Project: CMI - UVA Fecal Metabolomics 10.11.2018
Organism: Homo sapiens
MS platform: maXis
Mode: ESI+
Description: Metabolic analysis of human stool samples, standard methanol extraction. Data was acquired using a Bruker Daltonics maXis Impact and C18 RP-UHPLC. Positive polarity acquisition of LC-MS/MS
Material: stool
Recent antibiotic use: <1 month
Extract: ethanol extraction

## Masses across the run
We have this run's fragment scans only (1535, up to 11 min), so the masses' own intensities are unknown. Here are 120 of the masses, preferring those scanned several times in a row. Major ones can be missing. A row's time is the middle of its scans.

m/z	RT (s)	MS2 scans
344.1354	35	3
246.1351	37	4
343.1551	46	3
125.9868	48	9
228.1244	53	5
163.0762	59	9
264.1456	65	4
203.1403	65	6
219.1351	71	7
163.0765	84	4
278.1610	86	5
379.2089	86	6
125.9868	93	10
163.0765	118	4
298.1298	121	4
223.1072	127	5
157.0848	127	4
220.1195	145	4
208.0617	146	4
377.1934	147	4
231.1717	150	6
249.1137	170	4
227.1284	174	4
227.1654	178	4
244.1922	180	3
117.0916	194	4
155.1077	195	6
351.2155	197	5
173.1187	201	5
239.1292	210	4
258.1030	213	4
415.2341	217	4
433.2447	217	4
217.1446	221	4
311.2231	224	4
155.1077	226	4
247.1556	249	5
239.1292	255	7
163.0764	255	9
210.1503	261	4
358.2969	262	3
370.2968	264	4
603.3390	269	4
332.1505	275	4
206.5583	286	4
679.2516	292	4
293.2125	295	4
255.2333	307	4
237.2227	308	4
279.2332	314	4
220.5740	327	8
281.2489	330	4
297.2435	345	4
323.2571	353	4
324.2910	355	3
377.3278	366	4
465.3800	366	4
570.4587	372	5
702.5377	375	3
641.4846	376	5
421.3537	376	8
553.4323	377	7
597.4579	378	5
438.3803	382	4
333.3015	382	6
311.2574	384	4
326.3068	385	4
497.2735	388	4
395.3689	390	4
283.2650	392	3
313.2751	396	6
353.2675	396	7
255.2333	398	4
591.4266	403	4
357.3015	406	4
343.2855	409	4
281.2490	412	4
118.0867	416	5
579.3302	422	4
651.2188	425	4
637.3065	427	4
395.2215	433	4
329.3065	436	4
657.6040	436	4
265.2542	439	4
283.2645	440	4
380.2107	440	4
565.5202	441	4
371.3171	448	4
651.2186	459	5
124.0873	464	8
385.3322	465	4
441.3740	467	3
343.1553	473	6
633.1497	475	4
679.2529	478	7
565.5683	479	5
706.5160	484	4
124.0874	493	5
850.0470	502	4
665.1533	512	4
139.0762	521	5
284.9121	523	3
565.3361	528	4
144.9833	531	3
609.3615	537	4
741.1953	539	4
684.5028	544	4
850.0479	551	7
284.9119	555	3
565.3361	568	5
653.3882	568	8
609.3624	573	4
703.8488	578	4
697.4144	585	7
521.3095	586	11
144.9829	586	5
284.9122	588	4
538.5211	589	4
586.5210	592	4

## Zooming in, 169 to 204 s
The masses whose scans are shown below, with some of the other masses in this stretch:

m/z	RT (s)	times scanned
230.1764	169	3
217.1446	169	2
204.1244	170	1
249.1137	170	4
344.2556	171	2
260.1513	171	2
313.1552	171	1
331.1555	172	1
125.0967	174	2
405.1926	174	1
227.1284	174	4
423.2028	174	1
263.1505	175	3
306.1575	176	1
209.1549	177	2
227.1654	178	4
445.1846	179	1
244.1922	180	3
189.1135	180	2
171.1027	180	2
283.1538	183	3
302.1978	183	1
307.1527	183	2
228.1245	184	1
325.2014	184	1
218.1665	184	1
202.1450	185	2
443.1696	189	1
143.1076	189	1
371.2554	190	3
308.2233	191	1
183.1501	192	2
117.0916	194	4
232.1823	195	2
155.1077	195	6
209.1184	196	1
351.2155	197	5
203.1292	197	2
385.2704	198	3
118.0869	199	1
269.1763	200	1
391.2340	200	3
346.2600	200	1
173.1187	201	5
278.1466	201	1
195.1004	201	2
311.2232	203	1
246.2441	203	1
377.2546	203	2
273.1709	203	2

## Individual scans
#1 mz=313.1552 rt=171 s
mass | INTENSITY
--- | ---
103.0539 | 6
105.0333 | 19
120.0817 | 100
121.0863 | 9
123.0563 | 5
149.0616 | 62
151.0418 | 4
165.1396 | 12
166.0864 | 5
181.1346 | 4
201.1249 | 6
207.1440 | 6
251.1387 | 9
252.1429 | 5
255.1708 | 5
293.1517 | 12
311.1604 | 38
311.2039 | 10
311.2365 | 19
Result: Small ions: 165.1396 C10H17N2+, 120.0817 C8H10N+. Possible markers: 120.0817 (phenylalanine immonium).

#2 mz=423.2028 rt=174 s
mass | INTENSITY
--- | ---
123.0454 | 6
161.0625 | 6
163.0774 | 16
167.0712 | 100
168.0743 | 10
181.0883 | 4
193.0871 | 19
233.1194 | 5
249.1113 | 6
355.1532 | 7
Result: Tentatively 5,5'-Dimethoxysecoisolariciresinol, COc1cc(CC(CO)C(CO)Cc2cc(OC)c(O)c(OC)c2)cc(OC)c1O (C22H30O8, [M+H]+). A better scan would help confirm this.
Chance of each structure for C22H30O8 [M+H]+:
- 5,5'-Dimethoxysecoisolariciresinol, COc1cc(CC(CO)C(CO)Cc2cc(OC)c(O)c(OC)c2)cc(OC)c1O: 0.53
- COc1cc(CC(O)C(O)CC(O)CCc2cc(OC)c(O)c(OC)c2)ccc1O: 0.03
- not listed: 0.44
Assigned peaks:
- m/z 193.0871 C11H13O3+
- m/z 167.0712 C9H11O3+
- m/z 123.0454 C7H7O2+

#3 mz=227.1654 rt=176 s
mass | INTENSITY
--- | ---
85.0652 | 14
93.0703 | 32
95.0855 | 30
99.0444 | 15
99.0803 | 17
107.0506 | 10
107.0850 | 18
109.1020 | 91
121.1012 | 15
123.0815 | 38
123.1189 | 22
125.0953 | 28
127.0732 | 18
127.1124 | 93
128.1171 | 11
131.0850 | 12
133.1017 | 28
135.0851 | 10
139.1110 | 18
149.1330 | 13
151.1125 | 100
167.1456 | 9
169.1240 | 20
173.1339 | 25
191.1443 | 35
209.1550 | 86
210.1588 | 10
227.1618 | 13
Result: Ion formula C13H23O3+; adduct and structure open.
Assigned peaks:
- m/z 209.1550 C13H21O2+ loss of H2O
- m/z 191.1443 C13H19O+ loss of 2 H2O
- m/z 173.1339 C13H17+ loss of 3 H2O
- m/z 151.1125 C10H15O+ loss of C3H8O2
- m/z 149.1330 C11H17+ loss of C2H6O3
- m/z 133.1017 C10H13+
- m/z 127.1124 C8H15O+
- m/z 123.0815 C8H11O+
- m/z 121.1012 C9H13+
- m/z 109.1020 C8H13+
- m/z 107.0850 C8H11+
- m/z 99.0803 C6H11O+
- m/z 99.0444 C5H7O2+
- m/z 95.0855 C7H11+
- m/z 93.0703 C7H9+
- m/z 85.0652 C5H9O+

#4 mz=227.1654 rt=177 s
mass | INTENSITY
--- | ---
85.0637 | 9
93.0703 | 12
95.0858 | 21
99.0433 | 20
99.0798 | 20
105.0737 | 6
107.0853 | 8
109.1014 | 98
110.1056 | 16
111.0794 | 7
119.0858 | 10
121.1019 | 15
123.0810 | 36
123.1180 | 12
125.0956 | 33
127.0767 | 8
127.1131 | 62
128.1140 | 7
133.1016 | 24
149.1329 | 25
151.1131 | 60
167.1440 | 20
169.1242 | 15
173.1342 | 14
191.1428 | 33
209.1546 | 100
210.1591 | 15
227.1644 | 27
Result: Ion C13H23O3+, likely [M+H]+ of C13H22O3; structure open.
Chance of each structure for C13H22O3 [M+H]+:
- 6,6-dimethyl-2,5,10-undecanetrione, CC(=O)CCCC(C)(C)C(=O)CCC(C)=O: 0.19
- not listed: 0.81
Assigned peaks:
- m/z 227.1644 C13H23O3+ (precursor)
- m/z 209.1546 C13H21O2+ loss of H2O
- m/z 191.1428 C13H19O+ loss of 2 H2O
- m/z 167.1440 C11H19O+ loss of C2H4O2
- m/z 151.1131 C10H15O+ loss of C3H8O2
- m/z 149.1329 C11H17+ loss of C2H6O3
- m/z 133.1016 C10H13+
- m/z 127.1131 C8H15O+
- m/z 127.0767 C7H11O2+
- m/z 125.0956 C8H13O+
- m/z 123.1180 C9H15+
- m/z 123.0810 C8H11O+
- m/z 121.1019 C9H13+
- m/z 119.0858 C9H11+
- m/z 109.1014 C8H13+
- m/z 107.0853 C8H11+
- m/z 99.0798 C6H11O+
- m/z 95.0858 C7H11+
- m/z 93.0703 C7H9+

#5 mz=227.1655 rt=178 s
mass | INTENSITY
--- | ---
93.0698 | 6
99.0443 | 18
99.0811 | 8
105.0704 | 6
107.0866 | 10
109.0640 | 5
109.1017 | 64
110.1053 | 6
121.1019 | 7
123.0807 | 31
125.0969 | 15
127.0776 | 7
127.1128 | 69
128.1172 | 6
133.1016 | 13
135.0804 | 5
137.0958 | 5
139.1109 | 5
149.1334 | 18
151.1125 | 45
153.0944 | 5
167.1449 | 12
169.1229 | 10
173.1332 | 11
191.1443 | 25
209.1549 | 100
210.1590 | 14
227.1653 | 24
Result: Ion formula C13H23O3+; adduct and structure open.
Assigned peaks:
- m/z 227.1653 C13H23O3+ (precursor)
- m/z 209.1549 C13H21O2+ loss of H2O
- m/z 191.1443 C13H19O+ loss of 2 H2O
- m/z 173.1332 C13H17+ loss of 3 H2O
- m/z 169.1229 C10H17O2+ loss of C3H6O
- m/z 151.1125 C10H15O+ loss of C3H8O2
- m/z 149.1334 C11H17+ loss of C2H6O3
- m/z 137.0958 C9H13O+ loss of C4H10O2
- m/z 133.1016 C10H13+
- m/z 127.1128 C8H15O+
- m/z 125.0969 C8H13O+
- m/z 123.0807 C8H11O+
- m/z 121.1019 C9H13+
- m/z 109.1017 C8H13+
- m/z 107.0866 C8H11+
- m/z 105.0704 C8H9+
- m/z 99.0811 C6H11O+
- m/z 99.0443 C5H7O2+
- m/z 93.0698 C7H9+

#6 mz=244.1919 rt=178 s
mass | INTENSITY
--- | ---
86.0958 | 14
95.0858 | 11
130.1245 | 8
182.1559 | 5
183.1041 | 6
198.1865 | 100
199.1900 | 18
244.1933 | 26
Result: Ion C13H26NO3+, likely [M+H]+ of C13H25NO3; structure open. Likely class: Carboxylic acids and derivatives.
Assigned peaks:
- m/z 244.1933 C13H26NO3+ (precursor)
- m/z 198.1865 C12H24NO+ loss of CH2O2
- m/z 95.0858 C7H11+
- m/z 86.0958 C5H12N+

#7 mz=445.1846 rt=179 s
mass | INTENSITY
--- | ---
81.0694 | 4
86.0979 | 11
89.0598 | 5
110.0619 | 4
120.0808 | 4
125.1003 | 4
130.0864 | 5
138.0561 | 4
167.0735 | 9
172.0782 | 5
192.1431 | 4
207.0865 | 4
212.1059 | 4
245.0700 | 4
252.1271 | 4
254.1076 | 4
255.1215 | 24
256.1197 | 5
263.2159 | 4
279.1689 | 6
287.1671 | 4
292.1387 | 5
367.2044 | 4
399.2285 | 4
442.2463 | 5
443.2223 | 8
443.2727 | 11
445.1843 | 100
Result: Elutes with scan 2, and together they fit one molecule, C22H30O8, as [M+H]+ there and [M+Na]+ here. Going by this scan only: Small ions: 138.0561 C7H8NO2+, 130.0864 C6H12NO2+, 120.0808 C8H10N+, 89.0598 C4H9O2+. Possible markers: 120.0808 (phenylalanine immonium), 89.0598 (polyethylene glycol unit).

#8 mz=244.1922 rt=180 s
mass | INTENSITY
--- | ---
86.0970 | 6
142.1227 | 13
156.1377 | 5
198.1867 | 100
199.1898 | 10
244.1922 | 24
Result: Ion C13H26NO3+, likely [M+H]+ of C13H25NO3; structure open. Likely class: Carboxylic acids and derivatives.
Assigned peaks:
- m/z 244.1922 C13H26NO3+ (precursor)
- m/z 198.1867 C12H24NO+ loss of CH2O2
- m/z 142.1227 C8H16NO+
- m/z 86.0970 C5H12N+

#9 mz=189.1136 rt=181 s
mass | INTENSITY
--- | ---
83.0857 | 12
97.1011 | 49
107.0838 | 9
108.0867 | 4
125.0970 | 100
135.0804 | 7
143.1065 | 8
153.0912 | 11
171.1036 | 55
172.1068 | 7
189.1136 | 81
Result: [M+H]+, C9H16O4, O=C(O)CCCCCCCC(=O)O, Azelaic acid [level 2] Lipid shorthand: FA 9:1;O2. Belongs to Lipids and lipid-like molecules / Fatty Acyls.
Assigned peaks:
- m/z 189.1136 C9H17O4+ (precursor)
- m/z 153.0912 C9H13O2+ loss of 2 H2O
- m/z 143.1065 C8H15O2+ loss of CH2O2
- m/z 135.0804 C9H11O+ loss of 3 H2O
- m/z 125.0970 C8H13O+ loss of CH2O2 + H2O
- m/z 97.1011 C7H13+ loss of C2H4O4
- m/z 83.0857 C6H11+

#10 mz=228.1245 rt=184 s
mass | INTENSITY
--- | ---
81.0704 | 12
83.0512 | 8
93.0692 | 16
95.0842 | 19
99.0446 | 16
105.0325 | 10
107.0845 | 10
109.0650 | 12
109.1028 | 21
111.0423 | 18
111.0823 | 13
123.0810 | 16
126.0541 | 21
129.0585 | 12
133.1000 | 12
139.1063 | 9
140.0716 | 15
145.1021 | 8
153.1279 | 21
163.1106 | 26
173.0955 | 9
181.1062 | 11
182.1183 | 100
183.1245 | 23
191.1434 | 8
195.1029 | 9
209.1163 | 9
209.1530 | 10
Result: Ion formula C11H18NO4+; adduct and structure open. Likely class: Carboxylic acids and derivatives.
Assigned peaks:
- m/z 182.1183 C10H16NO2+ loss of CH2O2
- m/z 153.1279 C10H17O+ loss of CHNO3
- m/z 140.0716 C7H10NO2+ loss of C4H8O2
- m/z 129.0585 C9H7N+•
- m/z 123.0810 C8H11O+
- m/z 109.0650 C7H9O+
- m/z 99.0446 C5H7O2+
- m/z 93.0692 C7H9+
- m/z 81.0704 C6H9+

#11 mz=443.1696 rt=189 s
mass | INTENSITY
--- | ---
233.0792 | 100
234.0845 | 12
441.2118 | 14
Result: Ion formula C22H28NaO8+; adduct and structure open.
Assigned peaks:
- m/z 233.0792 C11H14NaO4+

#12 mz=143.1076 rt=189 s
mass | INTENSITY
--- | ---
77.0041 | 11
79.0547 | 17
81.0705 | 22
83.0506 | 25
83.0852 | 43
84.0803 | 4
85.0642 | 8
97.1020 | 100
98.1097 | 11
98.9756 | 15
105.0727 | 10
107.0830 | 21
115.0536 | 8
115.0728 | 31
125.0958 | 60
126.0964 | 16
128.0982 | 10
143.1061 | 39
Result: Ion C8H15O2+, likely [M+H]+ of C8H14O2; structure open. A better scan would help confirm this.
Assigned peaks:
- m/z 143.1061 C8H15O2+ (precursor)
- m/z 125.0958 C8H13O+ loss of H2O
- m/z 97.1020 C7H13+ loss of CH2O2
- m/z 85.0642 C5H9O+ loss of C3H6O
- m/z 83.0852 C6H11+ loss of C2H4O2
- m/z 81.0705 C6H9+ loss of C2H6O2
- m/z 79.0547 C6H7+

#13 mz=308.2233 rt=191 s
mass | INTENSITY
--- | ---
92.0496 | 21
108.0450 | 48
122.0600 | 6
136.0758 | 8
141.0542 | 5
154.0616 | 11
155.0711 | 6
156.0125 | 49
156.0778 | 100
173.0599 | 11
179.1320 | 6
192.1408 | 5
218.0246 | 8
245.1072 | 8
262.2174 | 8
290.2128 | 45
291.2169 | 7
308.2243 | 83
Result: Ion C18H30NO3+, likely [M+H]+ of C18H29NO3; structure open.
Assigned peaks:
- m/z 308.2243 C18H30NO3+ (precursor)
- m/z 290.2128 C18H28NO2+ loss of H2O
- m/z 262.2174 C17H28NO+ loss of CH2O2
- m/z 155.0711 C8H11O3+
- m/z 141.0542 C7H9O3+
- m/z 136.0758 C8H10NO+
- m/z 122.0600 C7H8NO+
- m/z 108.0450 C6H6NO+
- m/z 92.0496 C6H6N+

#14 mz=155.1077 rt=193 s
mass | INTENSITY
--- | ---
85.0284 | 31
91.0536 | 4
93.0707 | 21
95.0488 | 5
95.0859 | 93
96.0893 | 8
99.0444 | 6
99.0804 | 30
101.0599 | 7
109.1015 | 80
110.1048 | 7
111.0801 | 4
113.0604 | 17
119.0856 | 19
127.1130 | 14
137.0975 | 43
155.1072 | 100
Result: Ion formula C9H15O2+; adduct and structure open.
Assigned peaks:
- m/z 155.1072 C9H15O2+ (precursor)
- m/z 137.0975 C9H13O+ loss of H2O
- m/z 127.1130 C8H15O+ loss of CO
- m/z 119.0856 C9H11+ loss of 2 H2O
- m/z 113.0604 C6H9O2+ loss of C3H6
- m/z 111.0801 C7H11O+ loss of C2H4O
- m/z 109.1015 C8H13+ loss of CH2O2
- m/z 101.0599 C5H9O2+ loss of C4H6
- m/z 99.0804 C6H11O+ loss of C3H4O
- m/z 99.0444 C5H7O2+ loss of C4H8
- m/z 95.0859 C7H11+ loss of C2H4O2
- m/z 95.0488 C6H7O+ loss of C3H8O
- m/z 93.0707 C7H9+ loss of C2H6O2
- m/z 91.0536 C7H7+
- m/z 85.0284 C4H5O2+ loss of C5H10

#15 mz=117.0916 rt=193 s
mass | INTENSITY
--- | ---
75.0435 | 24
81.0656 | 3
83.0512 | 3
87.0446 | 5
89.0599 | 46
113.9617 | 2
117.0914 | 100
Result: Ion C6H13O2+, likely [M+H]+ of C6H12O2; structure open. Likely class: Fatty Acyls.
Chance of each structure for C6H12O2 [M+H]+:
- hexanoate, CCCCCC(=O)O: 0.37
- 4-Methylvaleric acid, CC(C)CCC(=O)O: 0.07
- 2-Methylvaleric Acid, CCCC(C)C(=O)O: 0.04
- 2,2-dimethylbutyric acid, CCC(C)(C)C(=O)O: 0.03
- 2-ethylbutyric acid, CCC(CC)C(=O)O: 0.03
- not listed: 0.46
Assigned peaks:
- m/z 117.0914 C6H13O2+ (precursor)
- m/z 89.0599 C4H9O2+ loss of C2H4
- m/z 87.0446 C4H7O2+ loss of C2H6
- m/z 75.0435 C3H7O2+ loss of C3H6

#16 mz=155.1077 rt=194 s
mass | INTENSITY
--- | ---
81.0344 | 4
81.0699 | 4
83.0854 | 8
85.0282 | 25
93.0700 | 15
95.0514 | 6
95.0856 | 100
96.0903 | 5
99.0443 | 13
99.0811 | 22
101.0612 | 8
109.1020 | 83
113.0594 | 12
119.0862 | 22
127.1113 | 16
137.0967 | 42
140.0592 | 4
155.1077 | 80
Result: Ion formula C9H15O2+; adduct and structure open.
Assigned peaks:
- m/z 155.1077 C9H15O2+ (precursor)
- m/z 137.0967 C9H13O+ loss of H2O
- m/z 127.1113 C8H15O+ loss of CO
- m/z 119.0862 C9H11+ loss of 2 H2O
- m/z 113.0594 C6H9O2+ loss of C3H6
- m/z 109.1020 C8H13+ loss of CH2O2
- m/z 99.0811 C6H11O+ loss of C3H4O
- m/z 99.0443 C5H7O2+ loss of C4H8
- m/z 95.0856 C7H11+ loss of C2H4O2
- m/z 93.0700 C7H9+ loss of C2H6O2
- m/z 85.0282 C4H5O2+ loss of C5H10
- m/z 83.0854 C6H11+ loss of C3H4O2
- m/z 81.0699 C6H9+ loss of C3H6O2
- m/z 81.0344 C5H5O+ loss of C4H10O

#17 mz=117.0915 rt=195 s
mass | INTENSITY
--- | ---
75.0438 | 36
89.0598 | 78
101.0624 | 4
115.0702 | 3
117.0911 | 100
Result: Ion C6H13O2+, likely [M+H]+ of C6H12O2; structure open. Likely class: Fatty Acyls.
Chance of each structure for C6H12O2 [M+H]+:
- hexanoate, CCCCCC(=O)O: 0.37
- 4-Methylvaleric acid, CC(C)CCC(=O)O: 0.07
- 2-Methylvaleric Acid, CCCC(C)C(=O)O: 0.04
- 2,2-dimethylbutyric acid, CCC(C)(C)C(=O)O: 0.03
- 2-ethylbutyric acid, CCC(CC)C(=O)O: 0.03
- not listed: 0.46
Assigned peaks:
- m/z 117.0911 C6H13O2+ (precursor)
- m/z 89.0598 C4H9O2+ loss of C2H4
- m/z 75.0438 C3H7O2+ loss of C3H6

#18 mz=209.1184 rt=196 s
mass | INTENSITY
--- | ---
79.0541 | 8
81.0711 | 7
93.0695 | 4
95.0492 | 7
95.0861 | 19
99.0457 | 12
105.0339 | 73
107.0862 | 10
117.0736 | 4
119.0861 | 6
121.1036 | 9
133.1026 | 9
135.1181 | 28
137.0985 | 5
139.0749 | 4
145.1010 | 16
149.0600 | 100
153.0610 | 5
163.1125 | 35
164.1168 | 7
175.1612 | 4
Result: Ion C12H17O3+, likely [M+H]+ of C12H16O3; structure open.
Assigned peaks:
- m/z 163.1125 C11H15O+ loss of CH2O2
- m/z 149.0600 C9H9O2+ loss of C3H8O
- m/z 145.1010 C11H13+ loss of CH2O2 + H2O
- m/z 139.0749 C8H11O2+ loss of C4H6O
- m/z 135.1181 C10H15+ loss of C2H2O3
- m/z 133.1026 C10H13+ loss of C2H4O3
- m/z 119.0861 C9H11+ loss of C3H6O3
- m/z 107.0862 C8H11+
- m/z 105.0339 C7H5O+
- m/z 95.0861 C7H11+
- m/z 95.0492 C6H7O+
- m/z 93.0695 C7H9+
- m/z 81.0711 C6H9+
- m/z 79.0541 C6H7+

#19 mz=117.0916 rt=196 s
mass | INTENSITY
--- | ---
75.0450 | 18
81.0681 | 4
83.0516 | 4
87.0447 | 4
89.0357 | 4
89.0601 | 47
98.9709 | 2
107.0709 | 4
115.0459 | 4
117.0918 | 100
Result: Ion C6H13O2+, likely [M+H]+ of C6H12O2; structure open. Likely class: Fatty Acyls.
Chance of each structure for C6H12O2 [M+H]+:
- hexanoate, CCCCCC(=O)O: 0.37
- 4-Methylvaleric acid, CC(C)CCC(=O)O: 0.07
- 2-Methylvaleric Acid, CCCC(C)C(=O)O: 0.04
- 2,2-dimethylbutyric acid, CCC(C)(C)C(=O)O: 0.03
- 2-ethylbutyric acid, CCC(CC)C(=O)O: 0.03
- not listed: 0.46
Assigned peaks:
- m/z 117.0918 C6H13O2+ (precursor)
- m/z 89.0601 C4H9O2+ loss of C2H4
- m/z 87.0447 C4H7O2+ loss of C2H6
- m/z 75.0450 C3H7O2+ loss of C3H6

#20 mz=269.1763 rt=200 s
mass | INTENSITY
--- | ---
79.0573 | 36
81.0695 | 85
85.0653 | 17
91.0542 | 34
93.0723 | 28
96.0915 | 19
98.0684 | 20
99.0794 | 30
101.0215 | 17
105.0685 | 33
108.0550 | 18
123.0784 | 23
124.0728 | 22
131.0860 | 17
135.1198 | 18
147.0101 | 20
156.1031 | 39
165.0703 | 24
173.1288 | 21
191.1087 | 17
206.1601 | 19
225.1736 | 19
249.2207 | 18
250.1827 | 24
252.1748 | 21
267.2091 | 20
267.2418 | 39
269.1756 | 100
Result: Best ion formula, uncertain: C15H25O4+. Some main peaks are unassigned, so the spectrum may be mixed.

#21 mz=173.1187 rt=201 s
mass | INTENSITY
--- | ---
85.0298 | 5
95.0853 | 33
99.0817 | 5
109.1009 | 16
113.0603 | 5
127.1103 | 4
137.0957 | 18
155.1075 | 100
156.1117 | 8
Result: Ion C9H17O3+, likely [M+H]+ of C9H16O3; structure open.
Chance of each structure for C9H16O3 [M+H]+:
- 4-oxononanoic acid, CCCCCC(=O)CCC(=O)O: 0.20
- 6-(2-hydroxybutyl)oxan-2-one, CCC(O)CC1CCCC(=O)O1: 0.06
- not listed: 0.74
Assigned peaks:
- m/z 155.1075 C9H15O2+ loss of H2O
- m/z 137.0957 C9H13O+ loss of 2 H2O
- m/z 113.0603 C6H9O2+ loss of C3H8O
- m/z 109.1009 C8H13+ loss of CH2O2 + H2O
- m/z 99.0817 C6H11O+ loss of C3H6O2
- m/z 95.0853 C7H11+ loss of C2H6O3

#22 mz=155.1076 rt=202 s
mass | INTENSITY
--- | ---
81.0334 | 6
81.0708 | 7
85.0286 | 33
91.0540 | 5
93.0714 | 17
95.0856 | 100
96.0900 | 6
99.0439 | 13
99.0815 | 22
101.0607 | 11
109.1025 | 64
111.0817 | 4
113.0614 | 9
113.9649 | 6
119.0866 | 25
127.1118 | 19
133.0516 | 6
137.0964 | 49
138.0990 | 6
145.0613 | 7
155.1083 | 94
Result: Ion C9H15O2+, likely [M+H]+ of C9H14O2; structure open.
Chance of each structure for C9H14O2 [M+H]+:
- 5-pent-1-enyloxolan-2-one, CCCC=CC1CCC(=O)O1: 0.14
- 5-(3-methylbut-1-enyl)oxolan-2-one, CC(C)C=CC1CCC(=O)O1: 0.04
- not listed: 0.82
Assigned peaks:
- m/z 155.1083 C9H15O2+ (precursor)
- m/z 137.0964 C9H13O+ loss of H2O
- m/z 127.1118 C8H15O+ loss of CO
- m/z 119.0866 C9H11+ loss of 2 H2O
- m/z 111.0817 C7H11O+ loss of C2H4O
- m/z 109.1025 C8H13+ loss of CH2O2
- m/z 101.0607 C5H9O2+ loss of C4H6
- m/z 99.0815 C6H11O+ loss of C3H4O
- m/z 99.0439 C5H7O2+ loss of C4H8
- m/z 95.0856 C7H11+ loss of C2H4O2
- m/z 91.0540 C7H7+
- m/z 85.0286 C4H5O2+ loss of C5H10
- m/z 81.0708 C6H9+ loss of C3H6O2
- m/z 81.0334 C5H5O+ loss of C4H10O

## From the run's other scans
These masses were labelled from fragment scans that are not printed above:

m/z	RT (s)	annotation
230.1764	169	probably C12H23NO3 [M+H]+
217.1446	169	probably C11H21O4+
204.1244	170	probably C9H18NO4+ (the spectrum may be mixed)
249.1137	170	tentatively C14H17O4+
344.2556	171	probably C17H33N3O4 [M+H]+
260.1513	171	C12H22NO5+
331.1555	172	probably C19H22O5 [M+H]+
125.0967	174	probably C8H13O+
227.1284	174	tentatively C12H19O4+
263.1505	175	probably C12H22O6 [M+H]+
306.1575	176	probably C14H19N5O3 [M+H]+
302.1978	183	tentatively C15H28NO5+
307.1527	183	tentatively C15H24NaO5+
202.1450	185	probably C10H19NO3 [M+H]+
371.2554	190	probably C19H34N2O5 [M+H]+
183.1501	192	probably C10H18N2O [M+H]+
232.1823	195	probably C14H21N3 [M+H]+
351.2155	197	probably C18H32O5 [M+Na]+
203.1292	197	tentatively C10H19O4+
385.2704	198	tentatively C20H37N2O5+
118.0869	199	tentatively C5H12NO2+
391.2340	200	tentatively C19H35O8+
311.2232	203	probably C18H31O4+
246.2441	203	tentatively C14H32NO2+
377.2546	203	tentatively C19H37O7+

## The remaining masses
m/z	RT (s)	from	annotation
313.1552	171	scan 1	unknown
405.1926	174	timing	probably [M+H-H2O]+ of the molecule that gives 423.2028 (tentatively 5,5'-Dimethoxysecoisolariciresinol)
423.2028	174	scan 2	tentatively 5,5'-Dimethoxysecoisolariciresinol, C22H30O8 [M+H]+
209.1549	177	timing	probably [M+H-H2O]+ of the molecule that gives 227.1654 (C13H22O3)
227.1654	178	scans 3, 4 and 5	probably C13H22O3 [M+H]+
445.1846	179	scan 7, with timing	probably [M+Na]+ of the molecule that gives 423.2028 (tentatively 5,5'-Dimethoxysecoisolariciresinol)
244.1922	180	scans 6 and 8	probably C13H25NO3 [M+H]+
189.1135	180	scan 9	putatively Azelaic acid, C9H16O4 [M+H]+
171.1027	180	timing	probably [M+H-H2O]+ of the molecule that gives 189.1135 (putatively Azelaic acid)
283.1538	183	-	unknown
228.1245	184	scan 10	C11H18NO4+
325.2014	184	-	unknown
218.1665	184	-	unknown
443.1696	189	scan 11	C22H28NaO8+
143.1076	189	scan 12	probably C8H14O2 [M+H]+
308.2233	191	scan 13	probably C18H29NO3 [M+H]+
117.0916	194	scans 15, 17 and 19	probably C6H12O2 [M+H]+
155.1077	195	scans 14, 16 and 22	probably C9H14O2 [M+H]+
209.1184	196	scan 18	probably C12H16O3 [M+H]+
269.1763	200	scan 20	tentatively C15H25O4+ (the spectrum may be mixed)
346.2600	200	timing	probably [M+NH4]+ of the molecule that gives 351.2155 (C18H32O5)
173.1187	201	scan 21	probably C9H16O3 [M+H]+
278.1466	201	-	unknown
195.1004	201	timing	probably [M+Na]+ of the molecule that gives 173.1187 (C9H16O3)
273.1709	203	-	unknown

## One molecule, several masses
- At 174 s, 3 masses probably come from one molecule, tentatively 5,5'-Dimethoxysecoisolariciresinol (C22H30O8): 423.2028 [M+H]+, 445.1846 [M+Na]+ and 405.1926 [M+H-H2O]+.
- At 178 s, 2 masses probably come from one molecule, C13H22O3: 227.1654 [M+H]+ and 209.1549 [M+H-H2O]+.
- At 180 s, 2 masses probably come from one molecule, putatively Azelaic acid (C9H16O4): 189.1135 [M+H]+ and 171.1027 [M+H-H2O]+.
- At 197 s, 2 masses probably come from one molecule, C18H32O5: 351.2155 [M+Na]+ and 346.2600 [M+NH4]+.
- At 201 s, 2 masses probably come from one molecule, C9H16O3: 173.1187 [M+H]+ and 195.1004 [M+Na]+.